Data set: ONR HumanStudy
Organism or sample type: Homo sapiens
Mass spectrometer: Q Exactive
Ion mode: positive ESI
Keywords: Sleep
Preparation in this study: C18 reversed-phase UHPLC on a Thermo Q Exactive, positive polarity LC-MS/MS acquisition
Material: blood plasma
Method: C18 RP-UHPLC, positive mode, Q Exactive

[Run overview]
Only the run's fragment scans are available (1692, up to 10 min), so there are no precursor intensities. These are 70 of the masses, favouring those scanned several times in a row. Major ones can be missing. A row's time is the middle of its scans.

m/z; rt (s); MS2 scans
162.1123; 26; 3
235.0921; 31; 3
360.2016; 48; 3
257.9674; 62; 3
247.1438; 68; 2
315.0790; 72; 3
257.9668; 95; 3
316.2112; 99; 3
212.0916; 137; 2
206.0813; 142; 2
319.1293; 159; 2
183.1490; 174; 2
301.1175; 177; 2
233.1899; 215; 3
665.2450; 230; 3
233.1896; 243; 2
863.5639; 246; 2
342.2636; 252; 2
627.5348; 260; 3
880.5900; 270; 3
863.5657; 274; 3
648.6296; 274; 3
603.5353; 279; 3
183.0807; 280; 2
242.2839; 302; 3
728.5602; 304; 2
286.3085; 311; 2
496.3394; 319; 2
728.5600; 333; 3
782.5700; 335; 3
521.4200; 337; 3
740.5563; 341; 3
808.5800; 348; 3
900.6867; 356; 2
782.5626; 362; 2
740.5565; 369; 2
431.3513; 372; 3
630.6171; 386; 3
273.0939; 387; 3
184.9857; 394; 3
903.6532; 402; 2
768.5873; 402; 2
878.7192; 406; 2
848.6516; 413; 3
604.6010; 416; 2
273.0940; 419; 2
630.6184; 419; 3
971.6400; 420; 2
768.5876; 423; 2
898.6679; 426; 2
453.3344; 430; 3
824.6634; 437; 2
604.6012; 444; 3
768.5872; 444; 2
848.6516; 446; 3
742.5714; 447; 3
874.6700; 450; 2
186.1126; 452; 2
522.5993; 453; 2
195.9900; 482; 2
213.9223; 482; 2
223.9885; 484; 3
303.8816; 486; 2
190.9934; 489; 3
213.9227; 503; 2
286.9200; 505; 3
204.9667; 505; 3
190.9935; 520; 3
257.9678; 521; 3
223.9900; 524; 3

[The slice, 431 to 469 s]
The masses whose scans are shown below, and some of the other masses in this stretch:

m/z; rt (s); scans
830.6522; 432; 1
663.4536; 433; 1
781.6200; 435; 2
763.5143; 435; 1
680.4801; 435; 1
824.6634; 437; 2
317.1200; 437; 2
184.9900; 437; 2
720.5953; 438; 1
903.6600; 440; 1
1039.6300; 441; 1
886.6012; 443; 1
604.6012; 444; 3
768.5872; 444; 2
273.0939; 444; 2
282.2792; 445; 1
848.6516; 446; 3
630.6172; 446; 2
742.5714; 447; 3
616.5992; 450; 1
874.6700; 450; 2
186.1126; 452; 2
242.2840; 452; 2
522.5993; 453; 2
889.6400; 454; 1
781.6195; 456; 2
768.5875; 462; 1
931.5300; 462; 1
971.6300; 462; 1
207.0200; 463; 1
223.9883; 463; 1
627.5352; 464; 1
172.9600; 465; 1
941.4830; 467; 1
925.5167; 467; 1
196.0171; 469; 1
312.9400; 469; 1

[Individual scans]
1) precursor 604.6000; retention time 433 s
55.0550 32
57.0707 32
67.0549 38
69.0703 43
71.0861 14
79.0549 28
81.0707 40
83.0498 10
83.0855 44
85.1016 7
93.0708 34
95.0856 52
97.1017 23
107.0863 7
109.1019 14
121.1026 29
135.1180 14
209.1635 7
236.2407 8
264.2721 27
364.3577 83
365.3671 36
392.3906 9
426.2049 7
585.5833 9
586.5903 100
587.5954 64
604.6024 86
Precursor loses H2O to 586.5903. By mass alone: 109.1019 C8H13+, 107.0863 C8H11+, 97.1017 C7H13+, 95.0856 C7H11+, 93.0708 C7H9+, 85.1016 C6H13+, 83.0855 C6H11+, 83.0498 C5H7O+, 81.0707 C6H9+, 79.0549 C6H7+, 71.0861 C5H11+, 69.0703 C5H9+, 67.0549 C5H7+, 57.0707 C4H9+, 55.0550 C4H7+. Formula: undetermined. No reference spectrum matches.

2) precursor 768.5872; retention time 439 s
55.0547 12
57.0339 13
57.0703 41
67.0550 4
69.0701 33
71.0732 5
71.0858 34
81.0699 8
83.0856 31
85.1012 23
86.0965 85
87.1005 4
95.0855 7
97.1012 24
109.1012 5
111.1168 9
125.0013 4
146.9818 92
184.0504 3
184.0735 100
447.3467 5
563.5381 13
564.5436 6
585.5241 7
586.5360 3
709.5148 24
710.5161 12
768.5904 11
Tentative composition C42H84NNaO7P+. Class: Glycerophospholipids.
Assigned peaks:
- m/z 55.0547 C4H7+
- m/z 57.0339 C3H5O+
- m/z 57.0703 C4H9+
- m/z 67.0550 C5H7+
- m/z 69.0701 C5H9+
- m/z 71.0858 C5H11+
- m/z 81.0699 C6H9+
- m/z 83.0856 C6H11+
- m/z 85.1012 C6H13+
- m/z 86.0965 C5H12N+
- m/z 95.0855 C7H11+
- m/z 97.1012 C7H13+
- m/z 109.1012 C8H13+
- m/z 111.1168 C8H15+
- m/z 146.9818 C2H5NaO4P+
- m/z 709.5148 C39H75NaO7P+ loss of C3H9N
- m/z 768.5904 C42H84NNaO7P+ precursor

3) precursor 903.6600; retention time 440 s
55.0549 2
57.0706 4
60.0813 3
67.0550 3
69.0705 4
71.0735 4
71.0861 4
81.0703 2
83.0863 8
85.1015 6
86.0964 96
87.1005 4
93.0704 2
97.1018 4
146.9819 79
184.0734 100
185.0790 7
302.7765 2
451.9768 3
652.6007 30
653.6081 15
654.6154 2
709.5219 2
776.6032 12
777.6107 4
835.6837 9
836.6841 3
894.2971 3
By mass alone: 86.0964 C5H12N+, 85.1015 C6H13+, 83.0863 C6H11+. Formula: undetermined. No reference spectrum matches.

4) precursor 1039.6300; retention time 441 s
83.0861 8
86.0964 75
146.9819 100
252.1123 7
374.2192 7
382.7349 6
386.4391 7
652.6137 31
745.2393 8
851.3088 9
By mass alone: 86.0964 C5H12N+, 83.0861 C6H11+. Often a marker: 86.0964 (leucine or isoleucine immonium); isomers are possible. Formula: undetermined. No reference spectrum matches.

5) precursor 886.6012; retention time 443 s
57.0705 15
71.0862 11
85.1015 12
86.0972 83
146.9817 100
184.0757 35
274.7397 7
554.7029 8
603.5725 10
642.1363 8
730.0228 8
By mass alone: 86.0972 C5H12N+, 85.1015 C6H13+, 71.0862 C5H11+, 57.0705 C4H9+. Formula: undetermined. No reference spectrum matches.

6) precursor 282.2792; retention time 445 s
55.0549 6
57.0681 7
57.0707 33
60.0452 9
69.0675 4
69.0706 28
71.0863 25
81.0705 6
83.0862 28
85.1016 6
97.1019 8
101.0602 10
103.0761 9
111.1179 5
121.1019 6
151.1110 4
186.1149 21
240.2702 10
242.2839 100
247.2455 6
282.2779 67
Composition C18H36NO+; not identified further.
Assigned peaks:
- m/z 55.0549 C4H7+
- m/z 57.0707 C4H9+
- m/z 60.0452 C2H6NO+
- m/z 69.0706 C5H9+
- m/z 71.0863 C5H11+
- m/z 81.0705 C6H9+
- m/z 83.0862 C6H11+
- m/z 85.1016 C6H13+
- m/z 97.1019 C7H13+
- m/z 111.1179 C8H15+
- m/z 121.1019 C9H13+
- m/z 151.1110 C10H15O+
- m/z 240.2702 C16H34N+ loss of C2H2O
- m/z 282.2779 C18H36NO+ precursor

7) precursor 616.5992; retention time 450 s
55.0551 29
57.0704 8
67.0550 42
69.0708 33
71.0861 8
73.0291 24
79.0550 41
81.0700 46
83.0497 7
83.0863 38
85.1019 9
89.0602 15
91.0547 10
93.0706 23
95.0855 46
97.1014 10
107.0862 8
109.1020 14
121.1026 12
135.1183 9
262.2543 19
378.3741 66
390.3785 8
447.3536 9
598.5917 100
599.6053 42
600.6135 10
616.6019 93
Precursor loses H2O to 598.5917. Ranked ion formulas (unconfirmed): C41H78NO2+ 0.87. Assuming C41H78NO2+: fragments: 598.5917 C41H76NO+, 378.3741 C25H48NO+, 262.2543 C18H32N+, 109.1020 C8H13+, 107.0862 C8H11+, 97.1014 C7H13+, 95.0855 C7H11+, 93.0706 C7H9+, 91.0547 C7H7+, 85.1019 C6H13+, 83.0863 C6H11+, 83.0497 C5H7O+, 81.0700 C6H9+, 79.0550 C6H7+, 73.0291 C3H5O2+, 71.0861 C5H11+, 69.0708 C5H9+, 67.0550 C5H7+, 57.0704 C4H9+, 55.0551 C4H7+. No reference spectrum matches.

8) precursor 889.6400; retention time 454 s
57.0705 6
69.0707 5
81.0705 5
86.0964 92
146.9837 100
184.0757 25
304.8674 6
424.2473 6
By mass alone: 86.0964 C5H12N+, 81.0705 C6H9+, 69.0707 C5H9+, 57.0705 C4H9+. Formula: undetermined. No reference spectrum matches.

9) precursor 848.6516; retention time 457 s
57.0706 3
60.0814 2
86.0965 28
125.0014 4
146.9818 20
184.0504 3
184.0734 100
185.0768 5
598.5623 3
C50H91NO7P+; most likely C50H90NO7P as [M+H]+. No structure assigned.
Assigned peaks:
- m/z 86.0965 C5H12N+
- m/z 184.0734 C5H15NO4P+

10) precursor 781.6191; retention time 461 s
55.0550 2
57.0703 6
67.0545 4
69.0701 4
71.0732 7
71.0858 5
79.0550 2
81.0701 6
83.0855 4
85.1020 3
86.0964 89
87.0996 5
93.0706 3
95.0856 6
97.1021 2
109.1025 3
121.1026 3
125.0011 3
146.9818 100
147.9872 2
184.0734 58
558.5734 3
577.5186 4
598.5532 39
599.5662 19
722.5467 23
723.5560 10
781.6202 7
C43H87N2NaO6P+; most likely C43H87N2O6P as [M+Na]+. No structure assigned.
Assigned peaks:
- m/z 57.0703 C4H9+
- m/z 67.0545 C5H7+
- m/z 71.0858 C5H11+
- m/z 81.0701 C6H9+
- m/z 83.0855 C6H11+
- m/z 86.0964 C5H12N+
- m/z 95.0856 C7H11+
- m/z 146.9818 C2H5NaO4P+
- m/z 722.5467 C40H78NNaO6P+ loss of C3H9N
- m/z 781.6202 C43H87N2NaO6P+ precursor

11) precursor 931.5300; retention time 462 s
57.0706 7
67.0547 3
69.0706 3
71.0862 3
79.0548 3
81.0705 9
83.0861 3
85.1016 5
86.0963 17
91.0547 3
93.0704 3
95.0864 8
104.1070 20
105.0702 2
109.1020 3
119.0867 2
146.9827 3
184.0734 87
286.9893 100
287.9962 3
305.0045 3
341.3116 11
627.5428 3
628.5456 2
By mass alone: 104.1070 C5H14NO+, 95.0864 C7H11+, 86.0963 C5H12N+, 81.0705 C6H9+, 57.0706 C4H9+. Often a marker: 104.1070 (choline); isomers are possible. Formula: undetermined. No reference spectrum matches.

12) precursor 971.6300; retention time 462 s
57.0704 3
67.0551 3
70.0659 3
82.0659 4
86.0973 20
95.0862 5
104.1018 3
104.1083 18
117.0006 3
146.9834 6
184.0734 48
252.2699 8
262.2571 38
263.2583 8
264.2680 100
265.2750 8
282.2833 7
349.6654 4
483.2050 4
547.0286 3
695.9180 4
By mass alone: 95.0862 C7H11+, 86.0973 C5H12N+. Formula: undetermined. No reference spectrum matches.

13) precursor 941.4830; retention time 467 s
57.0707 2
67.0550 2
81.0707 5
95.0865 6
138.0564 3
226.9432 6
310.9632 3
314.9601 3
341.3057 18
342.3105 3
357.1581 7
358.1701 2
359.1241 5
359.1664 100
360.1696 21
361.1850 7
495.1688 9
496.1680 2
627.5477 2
By mass alone: 95.0865 C7H11+, 81.0707 C6H9+. Formula: undetermined. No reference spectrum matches.

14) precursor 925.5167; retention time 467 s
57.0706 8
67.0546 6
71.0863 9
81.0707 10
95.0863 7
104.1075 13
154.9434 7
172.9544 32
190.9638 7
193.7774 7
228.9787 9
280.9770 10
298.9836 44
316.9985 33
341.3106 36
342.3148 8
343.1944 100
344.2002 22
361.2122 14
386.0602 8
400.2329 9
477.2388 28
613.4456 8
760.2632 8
By mass alone: 104.1075 C5H14NO+, 95.0863 C7H11+, 81.0707 C6H9+, 71.0863 C5H11+, 67.0546 C5H7+, 57.0706 C4H9+. Formula: undetermined. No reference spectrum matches.

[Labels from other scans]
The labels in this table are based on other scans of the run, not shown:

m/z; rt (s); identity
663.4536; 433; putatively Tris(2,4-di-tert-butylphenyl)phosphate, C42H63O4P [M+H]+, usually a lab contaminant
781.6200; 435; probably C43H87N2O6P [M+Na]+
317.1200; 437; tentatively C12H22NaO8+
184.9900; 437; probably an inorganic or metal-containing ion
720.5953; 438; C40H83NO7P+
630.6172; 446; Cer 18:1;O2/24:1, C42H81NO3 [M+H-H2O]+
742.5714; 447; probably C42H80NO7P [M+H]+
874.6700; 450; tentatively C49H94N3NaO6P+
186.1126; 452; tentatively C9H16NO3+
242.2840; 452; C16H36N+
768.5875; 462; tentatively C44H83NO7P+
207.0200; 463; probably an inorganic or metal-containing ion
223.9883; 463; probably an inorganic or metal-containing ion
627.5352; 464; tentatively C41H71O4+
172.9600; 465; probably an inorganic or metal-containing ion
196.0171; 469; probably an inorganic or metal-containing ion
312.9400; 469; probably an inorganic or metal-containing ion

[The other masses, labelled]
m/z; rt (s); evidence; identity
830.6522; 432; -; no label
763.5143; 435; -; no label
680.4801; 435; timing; probably [M+NH4]+ of the molecule that gives 663.4536 (putatively Tris(2,4-di-tert-butylphenyl)phosphate), usually a lab contaminant
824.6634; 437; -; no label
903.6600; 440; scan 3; no label
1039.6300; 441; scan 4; no label
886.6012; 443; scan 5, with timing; probably [M+K]+ of the molecule that gives 848.6516 (C50H90NO7P)
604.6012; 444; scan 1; no label
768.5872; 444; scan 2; tentatively C42H84NNaO7P+
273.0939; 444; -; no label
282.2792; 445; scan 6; C18H36NO+
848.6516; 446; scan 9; probably C50H90NO7P [M+H]+
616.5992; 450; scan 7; no label
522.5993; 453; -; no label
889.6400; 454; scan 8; no label
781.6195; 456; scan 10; probably C43H87N2O6P [M+Na]+
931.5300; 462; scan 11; no label
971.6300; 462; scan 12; no label
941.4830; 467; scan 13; no label
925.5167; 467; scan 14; no label

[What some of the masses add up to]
- At 433 s, 2 masses probably come from one molecule, putatively Tris(2,4-di-tert-butylphenyl)phosphate (C42H63O4P), usually a lab contaminant: 663.4536 [M+H]+ and 680.4801 [M+NH4]+.
- At 446 s, 2 masses probably come from one molecule, C50H90NO7P: 848.6516 [M+H]+ and 886.6012 [M+K]+.